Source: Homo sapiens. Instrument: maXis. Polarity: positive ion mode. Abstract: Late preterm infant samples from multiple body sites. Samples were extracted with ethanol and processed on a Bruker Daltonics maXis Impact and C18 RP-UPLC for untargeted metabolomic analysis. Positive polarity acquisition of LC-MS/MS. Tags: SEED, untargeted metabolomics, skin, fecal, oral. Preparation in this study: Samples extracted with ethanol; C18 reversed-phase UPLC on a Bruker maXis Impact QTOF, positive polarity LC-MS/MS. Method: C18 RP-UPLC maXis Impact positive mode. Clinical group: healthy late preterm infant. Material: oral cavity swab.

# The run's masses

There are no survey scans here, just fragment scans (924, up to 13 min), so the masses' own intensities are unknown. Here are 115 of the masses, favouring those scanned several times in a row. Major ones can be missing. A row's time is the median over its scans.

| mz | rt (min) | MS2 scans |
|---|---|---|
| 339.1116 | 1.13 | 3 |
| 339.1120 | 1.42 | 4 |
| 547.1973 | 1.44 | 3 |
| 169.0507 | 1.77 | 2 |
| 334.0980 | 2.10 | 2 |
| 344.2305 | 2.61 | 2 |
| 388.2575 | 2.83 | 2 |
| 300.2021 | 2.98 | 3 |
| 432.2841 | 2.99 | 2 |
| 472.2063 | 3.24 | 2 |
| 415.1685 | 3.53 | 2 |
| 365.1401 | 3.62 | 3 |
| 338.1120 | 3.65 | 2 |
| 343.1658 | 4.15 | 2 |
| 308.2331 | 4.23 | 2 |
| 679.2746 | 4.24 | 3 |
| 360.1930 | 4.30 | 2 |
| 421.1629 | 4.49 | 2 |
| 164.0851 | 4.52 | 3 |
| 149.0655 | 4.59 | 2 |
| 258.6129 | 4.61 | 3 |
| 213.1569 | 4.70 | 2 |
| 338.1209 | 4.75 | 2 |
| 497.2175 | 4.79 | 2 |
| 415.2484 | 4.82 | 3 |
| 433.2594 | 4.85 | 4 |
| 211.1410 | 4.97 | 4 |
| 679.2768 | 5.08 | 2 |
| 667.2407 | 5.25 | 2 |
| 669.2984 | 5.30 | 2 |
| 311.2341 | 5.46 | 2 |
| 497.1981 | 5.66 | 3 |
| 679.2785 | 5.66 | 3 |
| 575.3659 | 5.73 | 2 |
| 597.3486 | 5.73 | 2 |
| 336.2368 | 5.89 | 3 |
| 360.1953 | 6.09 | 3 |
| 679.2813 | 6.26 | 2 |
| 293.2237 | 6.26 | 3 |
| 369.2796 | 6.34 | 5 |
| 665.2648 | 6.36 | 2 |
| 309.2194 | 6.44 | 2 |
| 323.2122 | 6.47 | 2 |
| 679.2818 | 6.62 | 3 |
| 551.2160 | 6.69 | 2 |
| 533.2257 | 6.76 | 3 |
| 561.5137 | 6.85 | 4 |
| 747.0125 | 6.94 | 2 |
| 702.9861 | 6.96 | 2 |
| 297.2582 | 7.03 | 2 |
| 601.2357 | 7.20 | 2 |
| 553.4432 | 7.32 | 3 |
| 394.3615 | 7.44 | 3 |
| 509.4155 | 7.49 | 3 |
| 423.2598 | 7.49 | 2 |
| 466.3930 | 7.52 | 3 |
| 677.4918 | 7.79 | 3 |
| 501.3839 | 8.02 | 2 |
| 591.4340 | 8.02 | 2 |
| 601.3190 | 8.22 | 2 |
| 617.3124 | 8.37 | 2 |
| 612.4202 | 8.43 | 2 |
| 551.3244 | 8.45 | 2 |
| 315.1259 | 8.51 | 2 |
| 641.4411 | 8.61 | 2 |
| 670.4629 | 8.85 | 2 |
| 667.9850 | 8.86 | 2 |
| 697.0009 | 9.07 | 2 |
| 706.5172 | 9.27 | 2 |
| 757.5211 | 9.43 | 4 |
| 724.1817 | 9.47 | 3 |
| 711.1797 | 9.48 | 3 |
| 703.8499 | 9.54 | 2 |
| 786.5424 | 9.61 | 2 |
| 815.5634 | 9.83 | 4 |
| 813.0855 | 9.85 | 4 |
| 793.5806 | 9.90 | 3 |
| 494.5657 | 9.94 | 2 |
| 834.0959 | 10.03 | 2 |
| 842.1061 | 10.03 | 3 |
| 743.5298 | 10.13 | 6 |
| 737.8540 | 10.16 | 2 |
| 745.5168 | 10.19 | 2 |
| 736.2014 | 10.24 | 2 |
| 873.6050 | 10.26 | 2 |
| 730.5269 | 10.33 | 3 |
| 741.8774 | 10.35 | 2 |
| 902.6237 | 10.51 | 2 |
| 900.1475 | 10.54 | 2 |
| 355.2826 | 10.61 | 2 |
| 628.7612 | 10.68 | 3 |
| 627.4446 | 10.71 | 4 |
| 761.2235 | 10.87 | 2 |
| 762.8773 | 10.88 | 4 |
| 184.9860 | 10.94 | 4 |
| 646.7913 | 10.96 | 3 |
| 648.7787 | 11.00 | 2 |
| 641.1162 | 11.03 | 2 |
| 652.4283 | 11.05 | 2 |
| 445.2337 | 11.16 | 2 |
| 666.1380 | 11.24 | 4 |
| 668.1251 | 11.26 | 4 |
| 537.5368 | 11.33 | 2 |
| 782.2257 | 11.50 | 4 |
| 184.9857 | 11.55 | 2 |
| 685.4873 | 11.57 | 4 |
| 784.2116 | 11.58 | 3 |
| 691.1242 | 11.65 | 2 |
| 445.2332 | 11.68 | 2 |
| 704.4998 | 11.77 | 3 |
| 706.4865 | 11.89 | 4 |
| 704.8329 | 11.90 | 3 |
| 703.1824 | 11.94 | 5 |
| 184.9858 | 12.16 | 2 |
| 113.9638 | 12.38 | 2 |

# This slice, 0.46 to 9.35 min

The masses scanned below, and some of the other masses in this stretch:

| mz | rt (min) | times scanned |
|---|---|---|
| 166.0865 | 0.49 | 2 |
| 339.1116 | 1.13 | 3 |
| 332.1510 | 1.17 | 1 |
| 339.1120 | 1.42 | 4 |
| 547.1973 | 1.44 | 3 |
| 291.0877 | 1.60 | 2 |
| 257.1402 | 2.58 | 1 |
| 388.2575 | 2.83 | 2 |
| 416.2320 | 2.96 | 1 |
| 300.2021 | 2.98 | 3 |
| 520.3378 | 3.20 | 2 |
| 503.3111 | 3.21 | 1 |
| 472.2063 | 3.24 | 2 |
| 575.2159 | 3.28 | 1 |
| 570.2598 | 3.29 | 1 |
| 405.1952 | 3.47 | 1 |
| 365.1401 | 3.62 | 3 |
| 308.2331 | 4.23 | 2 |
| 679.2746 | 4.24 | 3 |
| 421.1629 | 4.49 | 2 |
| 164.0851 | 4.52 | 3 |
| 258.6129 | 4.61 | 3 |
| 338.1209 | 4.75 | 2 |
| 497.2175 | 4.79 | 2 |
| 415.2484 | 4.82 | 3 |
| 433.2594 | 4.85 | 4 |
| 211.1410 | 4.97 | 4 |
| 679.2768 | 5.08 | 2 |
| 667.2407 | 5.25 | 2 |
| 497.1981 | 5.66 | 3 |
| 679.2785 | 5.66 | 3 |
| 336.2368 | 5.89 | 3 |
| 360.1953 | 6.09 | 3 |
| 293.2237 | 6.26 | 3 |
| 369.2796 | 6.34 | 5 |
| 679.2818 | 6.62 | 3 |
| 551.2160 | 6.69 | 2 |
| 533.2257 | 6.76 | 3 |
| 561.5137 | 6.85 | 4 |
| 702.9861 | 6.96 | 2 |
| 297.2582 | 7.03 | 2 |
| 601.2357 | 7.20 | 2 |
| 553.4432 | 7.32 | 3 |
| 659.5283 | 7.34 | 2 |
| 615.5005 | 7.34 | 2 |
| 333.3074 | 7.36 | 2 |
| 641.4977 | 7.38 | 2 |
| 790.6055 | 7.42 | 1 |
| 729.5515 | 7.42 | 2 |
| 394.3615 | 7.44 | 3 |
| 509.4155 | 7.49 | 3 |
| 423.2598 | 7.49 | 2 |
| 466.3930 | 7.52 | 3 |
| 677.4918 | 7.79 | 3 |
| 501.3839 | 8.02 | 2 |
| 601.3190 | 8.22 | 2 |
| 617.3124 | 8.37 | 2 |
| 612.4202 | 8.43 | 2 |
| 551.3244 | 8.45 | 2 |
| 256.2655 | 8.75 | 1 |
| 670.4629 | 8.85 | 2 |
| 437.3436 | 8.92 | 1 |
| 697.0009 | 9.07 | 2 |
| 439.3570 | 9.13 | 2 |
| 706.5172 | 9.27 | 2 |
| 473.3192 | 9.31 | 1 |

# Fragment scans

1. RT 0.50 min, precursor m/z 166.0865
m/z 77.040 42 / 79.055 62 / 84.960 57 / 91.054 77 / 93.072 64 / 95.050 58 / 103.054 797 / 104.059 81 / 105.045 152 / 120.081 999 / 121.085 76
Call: [M+H]+ of Phenylalanine (C9H11NO2); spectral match. NC(Cc1ccccc1)C(=O)O. Class: Organic acids and derivatives / Carboxylic acids and derivatives.
Peaks:
79.055 C6H7+ (piece *c1ccccc1)
91.054 C7H7+ benzyl/tropylium
93.072 C7H9+ (piece *Cc1ccccc1)
95.050 C6H7O+ (loss of C3H5NO)
103.054 C8H7+ (loss of CH5NO2)
120.081 C8H10N+ phenylalanine immonium

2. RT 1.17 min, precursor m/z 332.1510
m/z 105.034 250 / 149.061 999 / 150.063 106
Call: C18H18O5, seen as [M+NH4]+; assigned to Diethylene glycol dibenzoate, O=C(OCCOCCOC(=O)c1ccccc1)c1ccccc1. Estimated probability 0.97. Likely class: Benzene and substituted derivatives.
Candidates for C18H18O5 [M+NH4]+, with the chance of each:
97% Diethylene glycol dibenzoate, O=C(OCCOCCOC(=O)c1ccccc1)c1ccccc1
3% none of these
Peaks:
105.034 C7H5O+ benzoyl
149.061 C9H9O2+ (piece *CCOC(=O)c1ccccc1)

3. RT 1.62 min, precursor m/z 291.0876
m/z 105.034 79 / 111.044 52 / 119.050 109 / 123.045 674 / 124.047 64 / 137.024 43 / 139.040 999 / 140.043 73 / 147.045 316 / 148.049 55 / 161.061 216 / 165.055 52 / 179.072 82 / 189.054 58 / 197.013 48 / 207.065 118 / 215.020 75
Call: Level 2: epicatechin | C15H14O6 | [M+H]+ | Oc1cc(O)c2c(c1)OC(c1ccc(O)c(O)c1)C(O)C2. (Phenylpropanoids and polyketides / Flavonoids).
Peaks:
111.044 C6H7O2+ (piece *c1ccc(O)c(O)c1)
119.050 C8H7O+ (loss of C7H8O5)
123.045 C7H7O2+ (loss of C8H8O4)
137.024 C7H5O3+ (loss of C8H10O3)
139.040 C7H7O3+ (loss of C8H8O3)
147.045 C9H7O2+ (loss of C6H8O4)
161.061 C10H9O2+ (loss of C5H6O4)
165.055 C9H9O3+ (loss of C6H6O3)
179.072 C10H11O3+ (loss of C5H4O3)
189.054 C11H9O3+ (loss of C4H6O3)
207.065 C11H11O4+ (loss of C4H4O2)

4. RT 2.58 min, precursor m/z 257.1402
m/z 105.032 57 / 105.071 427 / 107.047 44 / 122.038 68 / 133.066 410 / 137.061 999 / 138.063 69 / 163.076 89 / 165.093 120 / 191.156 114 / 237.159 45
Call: C13H21O5+; most likely C13H20O5 as [M+H]+. No structure assigned. Estimated probability 0.95. Likely class: Phenol ethers.
Candidates for C13H20O5 [M+H]+, with the chance of each:
22% 2-[4-(3-Hydroxypropyl)-2-methoxyphenoxy]-1,3-propanediol, COc1cc(CCCO)ccc1OC(CO)CO
78% none of these
Peaks:
105.032 C7H5O+
105.071 C8H9+ (loss of C5H12O5)
133.066 C9H9O+
137.061 C8H9O2+ (loss of C5H12O3)
163.076 C10H11O2+
165.093 C10H13O2+ (loss of C3H8O3)

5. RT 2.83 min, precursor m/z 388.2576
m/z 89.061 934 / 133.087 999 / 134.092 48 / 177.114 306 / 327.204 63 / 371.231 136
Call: C16H34O9, seen as [M+NH4]+; assigned to Octaethylene glycol, OCCOCCOCCOCCOCCOCCOCCOCCO. Estimated probability 0.93. Likely class: Organooxygen compounds.
Candidates for C16H34O9 [M+NH4]+, with the chance of each:
93% Octaethylene glycol, OCCOCCOCCOCCOCCOCCOCCOCCO
7% none of these
Peaks:
89.061 C4H9O2+ (piece *CCOCCO)
133.087 C6H13O3+ (piece *CCOCCOCCO)
177.114 C8H17O4+ (piece *CCOCCOCCOCCO)
327.204 C14H31O8+ (piece *OCCOCCOCCOCCOCCOCCOCCO)
371.231 C16H35O9+ (loss of NH3)

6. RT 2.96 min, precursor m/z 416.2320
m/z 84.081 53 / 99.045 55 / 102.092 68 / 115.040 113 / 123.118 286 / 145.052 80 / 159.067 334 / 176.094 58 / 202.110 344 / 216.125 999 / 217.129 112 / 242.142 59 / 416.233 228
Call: C20H34NO8+; most likely C20H33NO8 as [M+H]+. No structure assigned. Estimated probability 0.98.
Candidates for C20H33NO8 [M+H]+, with the chance of each:
17% COC(=O)CCC(=O)OCCN1C(C)(C)CC(OC(=O)CCC(=O)O)CC1(C)C (in silico)
83% none of these
Peaks:
84.081 C5H10N+
99.045 C5H7O2+
102.092 C5H12NO+
115.040 C5H7O3+
123.118 C9H15+
145.052 C6H9O4+
159.067 C7H11O4+
202.110 C9H16NO4+
216.125 C10H18NO4+
242.142 C12H20NO4+ (loss of C8H14O4)
416.233 precursor

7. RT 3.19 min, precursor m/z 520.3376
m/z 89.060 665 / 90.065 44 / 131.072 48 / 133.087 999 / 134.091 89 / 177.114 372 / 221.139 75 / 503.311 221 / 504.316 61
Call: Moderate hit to undecaethylene glycol, OCCOCCOCCOCCOCCOCCOCCOCCOCCOCCOCCO; C22H46O12 as [M+NH4]+. The formula is firmer than the structure. Class: Organooxygen compounds.
Peaks:
89.060 C4H9O2+
133.087 C6H13O3+
177.114 C8H17O4+
221.139 C10H21O5+
503.311 C22H47O12+ (loss of NH3)

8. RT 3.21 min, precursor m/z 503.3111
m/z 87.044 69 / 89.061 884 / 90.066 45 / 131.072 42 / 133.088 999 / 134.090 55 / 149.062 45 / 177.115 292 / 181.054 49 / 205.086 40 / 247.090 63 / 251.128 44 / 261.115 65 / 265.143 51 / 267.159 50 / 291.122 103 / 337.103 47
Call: Appears at about the same time as scan 7, and the two masses fit one molecule, C22H46O12, as [M+NH4]+ there and [M+H]+ here. undecaethylene glycol, C22H46O12, [M+H]+, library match (level 2). SMILES OCCOCCOCCOCCOCCOCCOCCOCCOCCOCCOCCO Stereochemistry is not determined. (Organic oxygen compounds / Organooxygen compounds).
Peaks:
87.044 C4H7O2+
89.061 C4H9O2+ (piece *CCOCCO)
131.072 C6H11O3+
133.088 C6H13O3+ (piece *CCOCCOCCO)

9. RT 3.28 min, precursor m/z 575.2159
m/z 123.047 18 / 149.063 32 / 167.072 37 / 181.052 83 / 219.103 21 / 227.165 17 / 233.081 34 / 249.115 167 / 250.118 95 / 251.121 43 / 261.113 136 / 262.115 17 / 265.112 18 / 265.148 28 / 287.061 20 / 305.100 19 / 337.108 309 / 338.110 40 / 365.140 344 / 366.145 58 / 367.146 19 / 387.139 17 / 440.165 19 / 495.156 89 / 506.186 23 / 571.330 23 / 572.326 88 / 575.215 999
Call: [M+Na]+ of C27H36O12; probably Lyoniside, COc1cc(C2c3c(cc(OC)c(O)c3OC)CC(CO)C2COC2OCC(O)C(O)C2O)cc(OC)c1O or a near isomer. Estimated probability 0.86.
Candidates for C27H36O12 [M+Na]+, with the chance of each:
42% Lyoniside, COc1cc(C2c3c(cc(OC)c(O)c3OC)CC(CO)C2COC2OCC(O)C(O)C2O)cc(OC)c1O
58% none of these
Peaks:
167.072 C9H11O3+
181.052 C9H9O4+
219.103 C13H15O3+
227.165 C13H23O3+
249.115 C14H17O4+
287.061 C8H15O11+
387.139 C19H24NaO7+ (loss of C8H12O5)
495.156 C23H27O12+ (loss of C4H9Na)
575.215 precursor

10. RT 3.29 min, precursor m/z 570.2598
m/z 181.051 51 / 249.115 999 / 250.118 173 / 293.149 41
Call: Comes out with scan 9, and the two masses fit one molecule, C27H36O12, as [M+Na]+ there and [M+NH4]+ here. The ion is then C27H40NO12+.
Peaks:
181.051 C9H9O4+

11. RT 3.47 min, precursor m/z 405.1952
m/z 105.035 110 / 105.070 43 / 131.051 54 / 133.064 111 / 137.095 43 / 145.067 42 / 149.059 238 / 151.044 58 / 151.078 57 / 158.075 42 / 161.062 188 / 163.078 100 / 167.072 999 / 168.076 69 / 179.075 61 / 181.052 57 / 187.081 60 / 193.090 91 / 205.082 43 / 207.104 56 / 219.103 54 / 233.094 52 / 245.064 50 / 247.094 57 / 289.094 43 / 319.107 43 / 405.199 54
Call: The ion is C22H29O7+. Estimated probability 0.98.
Candidates, with the chance of each:
9% COc1cc(CCC(=O)CC(O)CCc2cc(OC)c(O)c(OC)c2)ccc1O as [M+H]+
4% 5,5'-Dimethoxysecoisolariciresinol, COc1cc(CC(CO)C(CO)Cc2cc(OC)c(O)c(OC)c2)cc(OC)c1O as [M+H-H2O]+
4% COc1cc(CC(O)C(O)CC(O)CCc2cc(OC)c(O)c(OC)c2)ccc1O as [M+H-H2O]+
83% none of these
Peaks:
105.035 C7H5O+
105.070 C8H9+
131.051 C9H7O+
133.064 C9H9O+
137.095 C9H13O+
145.067 C10H9O+
149.059 C9H9O2+
167.072 C9H11O3+
207.104 C12H15O3+ (loss of C10H14O4)
219.103 C13H15O3+ (loss of C9H14O4)
245.064 C10H13O7+ (loss of C12H16)

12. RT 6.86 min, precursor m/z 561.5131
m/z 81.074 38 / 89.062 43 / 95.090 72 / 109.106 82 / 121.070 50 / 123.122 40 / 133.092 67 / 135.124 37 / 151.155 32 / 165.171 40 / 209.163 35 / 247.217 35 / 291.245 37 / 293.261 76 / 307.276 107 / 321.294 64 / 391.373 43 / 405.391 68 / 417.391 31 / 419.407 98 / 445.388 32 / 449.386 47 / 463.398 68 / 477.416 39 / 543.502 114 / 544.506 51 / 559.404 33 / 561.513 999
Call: Candidate ion formulas, none certain: C34H65N4O2+, score 0.52. Top candidate: [M+H]+ of C34H64N4O2. Under C34H65N4O2+: fragment formulas: 543.502 C34H63N4O+, 477.416 C28H53N4O2+, 463.398 C27H51N4O2+, 449.386 C26H49N4O2+, 445.388 C27H49N4O+, 419.407 C26H51N4+, 417.391 C26H49N4+, 405.391 C25H49N4+, 391.373 C25H47N2O+, 321.294 C20H37N2O+, 307.276 C19H35N2O+, 293.261 C18H33N2O+, 291.245 C18H31N2O+, 247.217 C16H27N2+, 209.163 C12H21N2O+, 135.124 C4H15N4O+. Mass differences fit H2O to 543.502.

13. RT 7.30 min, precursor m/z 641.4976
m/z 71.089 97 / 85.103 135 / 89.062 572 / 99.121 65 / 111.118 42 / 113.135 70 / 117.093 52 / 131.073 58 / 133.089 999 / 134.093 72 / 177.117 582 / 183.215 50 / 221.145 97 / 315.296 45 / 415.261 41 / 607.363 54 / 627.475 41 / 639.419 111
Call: Small ions: 117.093 C6H13O2+, 85.103 C6H13+.

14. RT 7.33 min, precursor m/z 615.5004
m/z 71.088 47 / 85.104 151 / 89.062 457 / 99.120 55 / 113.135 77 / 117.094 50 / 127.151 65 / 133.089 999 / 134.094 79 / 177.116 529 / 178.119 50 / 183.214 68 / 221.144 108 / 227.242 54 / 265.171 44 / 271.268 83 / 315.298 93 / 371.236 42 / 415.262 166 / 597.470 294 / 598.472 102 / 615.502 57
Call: Ion formula probably C37H68NaO5+. The call may need more than this one scan. Some main peaks are unassigned, so the spectrum may be mixed.

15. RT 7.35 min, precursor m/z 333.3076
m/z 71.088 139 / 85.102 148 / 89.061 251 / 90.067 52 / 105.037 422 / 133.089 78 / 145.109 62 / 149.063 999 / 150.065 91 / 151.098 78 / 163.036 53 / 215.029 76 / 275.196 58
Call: Small ions: 89.061 C4H9O2+, 85.102 C6H13+.

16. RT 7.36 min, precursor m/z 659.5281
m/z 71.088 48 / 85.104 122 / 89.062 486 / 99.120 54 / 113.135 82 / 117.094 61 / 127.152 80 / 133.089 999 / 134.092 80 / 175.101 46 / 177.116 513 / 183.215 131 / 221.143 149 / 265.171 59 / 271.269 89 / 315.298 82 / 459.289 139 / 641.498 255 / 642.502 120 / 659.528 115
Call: Ion formula probably C39H72NaO6+. The call may need more than this one scan. Some main peaks are unassigned, so the spectrum may be mixed.

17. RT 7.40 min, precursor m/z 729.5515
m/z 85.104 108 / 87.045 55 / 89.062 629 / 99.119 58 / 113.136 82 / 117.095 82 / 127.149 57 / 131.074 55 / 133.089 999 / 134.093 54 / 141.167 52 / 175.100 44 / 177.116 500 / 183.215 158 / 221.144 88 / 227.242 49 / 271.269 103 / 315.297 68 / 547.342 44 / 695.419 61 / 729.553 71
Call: Small ions: 127.149 C9H19+, 87.045 C4H7O2+.

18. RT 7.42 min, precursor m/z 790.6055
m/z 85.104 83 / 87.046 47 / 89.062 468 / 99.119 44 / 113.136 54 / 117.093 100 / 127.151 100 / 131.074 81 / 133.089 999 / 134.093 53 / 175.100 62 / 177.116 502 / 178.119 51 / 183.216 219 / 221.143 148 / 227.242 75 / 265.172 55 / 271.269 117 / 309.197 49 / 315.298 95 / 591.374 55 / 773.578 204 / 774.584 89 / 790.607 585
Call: Mass differences fit NH3 to 773.578. Small ions: 117.093 C6H13O2+.

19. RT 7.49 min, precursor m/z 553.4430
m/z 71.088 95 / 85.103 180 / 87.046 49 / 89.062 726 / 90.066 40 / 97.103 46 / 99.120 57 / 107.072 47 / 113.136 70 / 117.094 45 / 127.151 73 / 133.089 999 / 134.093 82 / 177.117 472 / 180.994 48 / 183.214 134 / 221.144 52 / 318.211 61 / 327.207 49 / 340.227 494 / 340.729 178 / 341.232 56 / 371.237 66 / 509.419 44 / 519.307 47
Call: Ion formula probably C28H61N2O8+. This ion alone may not settle the call. Some main peaks are unassigned, so the spectrum may be mixed.

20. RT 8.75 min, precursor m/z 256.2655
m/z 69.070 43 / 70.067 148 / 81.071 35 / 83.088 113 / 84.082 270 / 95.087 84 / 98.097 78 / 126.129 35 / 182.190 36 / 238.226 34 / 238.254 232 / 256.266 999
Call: C16H34NO+; most likely C16H33NO as [M+H]+. No structure assigned. Estimated probability 0.97.
Peaks:
69.070 C5H9+ (loss of C11H25NO)
81.071 C6H9+
84.082 C5H10N+ (loss of C11H24O)
95.087 C7H11+
98.097 C6H12N+ (loss of C10H22O)
126.129 C8H16N+ (loss of C8H18O)
182.190 C12H24N+ (loss of C4H10O)
238.254 C16H32N+ (loss of H2O)
256.266 precursor

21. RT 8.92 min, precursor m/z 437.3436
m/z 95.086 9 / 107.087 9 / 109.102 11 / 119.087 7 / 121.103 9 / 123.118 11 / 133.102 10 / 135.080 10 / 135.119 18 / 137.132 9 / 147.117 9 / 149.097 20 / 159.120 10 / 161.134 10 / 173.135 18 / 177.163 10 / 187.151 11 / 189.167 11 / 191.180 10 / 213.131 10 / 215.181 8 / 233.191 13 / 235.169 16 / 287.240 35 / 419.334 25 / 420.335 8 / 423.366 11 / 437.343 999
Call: The ion is C30H45O2+. Estimated probability 1.00. Likely class: Prenol lipids.
Candidates for C30H44O2 [M+H]+, with the chance of each:
6% CC1CCC2(C)CCC3(C)C(=CC(=O)C4C5(C)C=CC(=O)C(C)(C)C5CCC43C)C2C1C (in silico)
5% CC1(C)CCC2(C)CCC3(C)C(=CC(=O)C4C5(C)C=CC(=O)C(C)(C)C5CCC43C)C2C1 (in silico)
89% none of these
Peaks:
95.086 C7H11+
107.087 C8H11+
109.102 C8H13+
119.087 C9H11+
121.103 C9H13+
123.118 C9H15+
133.102 C10H13+
135.080 C9H11O+
135.119 C10H15+
137.132 C10H17+
147.117 C11H15+
149.097 C10H13O+
161.134 C12H17+
173.135 C13H17+
177.163 C13H21+
191.180 C14H23+
215.181 C16H23+
233.191 C16H25O+
235.169 C15H23O2+
287.240 C20H31O+ (loss of C10H14O)
419.334 C30H43O+ (loss of H2O)
437.343 precursor

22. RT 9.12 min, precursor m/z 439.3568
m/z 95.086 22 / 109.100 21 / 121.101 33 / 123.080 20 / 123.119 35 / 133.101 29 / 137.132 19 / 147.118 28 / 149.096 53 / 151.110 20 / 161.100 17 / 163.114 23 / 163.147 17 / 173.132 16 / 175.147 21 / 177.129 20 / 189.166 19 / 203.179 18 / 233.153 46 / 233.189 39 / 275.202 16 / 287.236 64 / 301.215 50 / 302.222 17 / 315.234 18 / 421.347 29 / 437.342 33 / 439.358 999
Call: C30H47O2+; most likely C30H46O2 as [M+H]+. No structure assigned. Estimated probability 0.98. Likely class: Prenol lipids.
Candidates for C30H46O2 [M+H]+, with the chance of each:
6% Olean-12-ene-3,11-dione, CC1(C)CCC2(C)CCC3(C)C(=CC(=O)C4C5(C)CCC(=O)C(C)(C)C5CCC43C)C2C1
6% CC1(CO)CCC2(C)CCC3(C)C(=CC(=O)C4C5(C)CC=CC(C)(C)C5CCC43C)C2C1
5% CC1CCC2(C)CCC3(C)C(=CC(=O)C4C5(C)CCC(=O)C(C)(C)C5CCC43C)C2C1C
83% none of these
Peaks:
95.086 C7H11+
109.100 C8H13+
121.101 C9H13+
123.080 C8H11O+
123.119 C9H15+
133.101 C10H13+
137.132 C10H17+
147.118 C11H15+
149.096 C10H13O+
151.110 C10H15O+
163.114 C11H15O+
163.147 C12H19+
173.132 C13H17+
175.147 C13H19+
177.129 C12H17O+
189.166 C14H21+
203.179 C15H23+
233.153 C15H21O2+
233.189 C16H25O+
275.202 C18H27O2+ (loss of C12H20)
287.236 C20H31O+ (loss of C10H16O)
301.215 C20H29O2+ (loss of C10H18)
315.234 C21H31O2+ (loss of C9H16)
421.347 C30H45O+ (loss of H2O)
439.358 precursor

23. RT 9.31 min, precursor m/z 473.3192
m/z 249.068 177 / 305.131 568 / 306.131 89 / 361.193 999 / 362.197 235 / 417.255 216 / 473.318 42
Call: C29H46O3P+; most likely C29H45O3P as [M+H]+. No structure assigned. Estimated probability 0.94. Likely class: Benzene and substituted derivatives.
Candidates for C29H45O3P [M+H]+, with the chance of each:
25% CC(C)(C)c1ccc(OP(C)(=O)Oc2ccc(C(C)(C)C)cc2C(C)(C)C)c(C(C)(C)C)c1
14% bis(2,4-ditert-butylphenyl) methyl phosphite, COP(Oc1ccc(C(C)(C)C)cc1C(C)(C)C)Oc1ccc(C(C)(C)C)cc1C(C)(C)C
11% Cc1cc(C(C)(C)C)c(OP(O)Oc2ccc(C(C)(C)C)cc2C(C)(C)C)c(C(C)(C)C)c1
50% none of these
Peaks:
305.131 C17H22O3P+ (loss of C12H24)
361.193 C21H30O3P+ (loss of C8H16)
417.255 C25H38O3P+ (loss of C4H8)
473.318 precursor

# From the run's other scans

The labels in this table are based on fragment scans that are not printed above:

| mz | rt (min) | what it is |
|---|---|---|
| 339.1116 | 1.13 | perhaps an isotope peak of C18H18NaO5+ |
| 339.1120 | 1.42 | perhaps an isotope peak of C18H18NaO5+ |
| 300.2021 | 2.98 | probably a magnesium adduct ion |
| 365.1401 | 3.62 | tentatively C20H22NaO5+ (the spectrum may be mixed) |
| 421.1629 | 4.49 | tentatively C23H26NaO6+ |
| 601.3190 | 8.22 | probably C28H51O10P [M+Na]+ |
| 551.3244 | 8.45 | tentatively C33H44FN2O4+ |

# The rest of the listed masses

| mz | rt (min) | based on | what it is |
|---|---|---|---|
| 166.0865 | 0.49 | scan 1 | putatively Phenylalanine, C9H11NO2 [M+H]+ |
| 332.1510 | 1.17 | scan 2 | Diethylene glycol dibenzoate, C18H18O5 [M+NH4]+, usually a lab contaminant |
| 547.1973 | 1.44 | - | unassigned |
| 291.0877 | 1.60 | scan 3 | putatively epicatechin, C15H14O6 [M+H]+ |
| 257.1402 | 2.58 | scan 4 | probably C13H20O5 [M+H]+ |
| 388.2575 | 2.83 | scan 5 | Octaethylene glycol, C16H34O9 [M+NH4]+, usually a lab contaminant |
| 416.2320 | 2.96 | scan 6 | probably C20H33NO8 [M+H]+ |
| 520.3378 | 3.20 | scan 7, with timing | probably [M+NH4]+ of the molecule that gives 503.3111 (putatively undecaethylene glycol), usually a lab contaminant |
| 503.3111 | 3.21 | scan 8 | putatively undecaethylene glycol, C22H46O12 [M+H]+, usually a lab contaminant |
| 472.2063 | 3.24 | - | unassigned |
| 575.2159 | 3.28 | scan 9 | likely Lyoniside or an isomer, C27H36O12 [M+Na]+ |
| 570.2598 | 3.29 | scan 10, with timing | probably [M+NH4]+ of the molecule that gives 575.2159 (likely Lyoniside or an isomer) |
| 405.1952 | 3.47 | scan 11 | C22H29O7+ |
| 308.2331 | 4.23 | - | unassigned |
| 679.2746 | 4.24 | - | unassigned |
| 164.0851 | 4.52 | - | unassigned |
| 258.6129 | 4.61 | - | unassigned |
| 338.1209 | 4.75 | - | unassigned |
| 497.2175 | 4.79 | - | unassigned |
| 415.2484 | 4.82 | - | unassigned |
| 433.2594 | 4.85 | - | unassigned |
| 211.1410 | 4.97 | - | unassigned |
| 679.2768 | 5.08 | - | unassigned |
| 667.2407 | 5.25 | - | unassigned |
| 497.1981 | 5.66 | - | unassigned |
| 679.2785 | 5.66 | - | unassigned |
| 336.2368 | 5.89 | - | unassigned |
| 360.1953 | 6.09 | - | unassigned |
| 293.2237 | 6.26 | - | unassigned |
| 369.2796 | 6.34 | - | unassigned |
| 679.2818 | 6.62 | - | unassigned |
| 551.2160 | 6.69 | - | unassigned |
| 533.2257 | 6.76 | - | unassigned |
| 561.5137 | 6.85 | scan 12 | unassigned |
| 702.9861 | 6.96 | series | probably a PEG-type polymer or detergent, one of a series with steps of C2H4O |
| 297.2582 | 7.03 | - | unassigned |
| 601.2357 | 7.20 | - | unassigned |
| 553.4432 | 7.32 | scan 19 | tentatively C28H61N2O8+ (the spectrum may be mixed) |
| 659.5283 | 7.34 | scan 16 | tentatively C39H72NaO6+ (the spectrum may be mixed) |
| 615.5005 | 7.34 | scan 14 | tentatively C37H68NaO5+ (the spectrum may be mixed) |
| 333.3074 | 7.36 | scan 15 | unassigned |
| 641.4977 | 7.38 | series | probably a PEG-type polymer or detergent, one of a series with steps of C2H4O |
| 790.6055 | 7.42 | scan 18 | unassigned |
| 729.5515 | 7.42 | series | probably a PEG-type polymer or detergent, one of a series with steps of C2H4O |
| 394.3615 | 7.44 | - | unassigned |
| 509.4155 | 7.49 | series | probably a PEG-type polymer or detergent, one of a series with steps of C2H4O |
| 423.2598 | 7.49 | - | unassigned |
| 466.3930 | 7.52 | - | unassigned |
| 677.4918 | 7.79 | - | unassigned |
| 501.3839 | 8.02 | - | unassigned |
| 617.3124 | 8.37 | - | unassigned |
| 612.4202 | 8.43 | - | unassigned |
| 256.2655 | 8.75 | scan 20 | probably C16H33NO [M+H]+ |
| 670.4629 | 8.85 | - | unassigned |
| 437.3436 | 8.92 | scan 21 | C30H45O2+ |
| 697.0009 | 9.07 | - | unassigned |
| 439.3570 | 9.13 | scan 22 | probably C30H46O2 [M+H]+ |
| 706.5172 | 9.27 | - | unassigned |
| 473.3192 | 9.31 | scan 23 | probably C29H45O3P [M+H]+ |

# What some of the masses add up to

- At 3.21 min, 2 masses probably come from one molecule, putatively undecaethylene glycol (C22H46O12), usually a lab contaminant: 503.3111 [M+H]+ and 520.3378 [M+NH4]+.
- At 3.28 min, 2 masses probably come from one molecule, likely Lyoniside or an isomer (C27H36O12): 575.2159 [M+Na]+ and 570.2598 [M+NH4]+.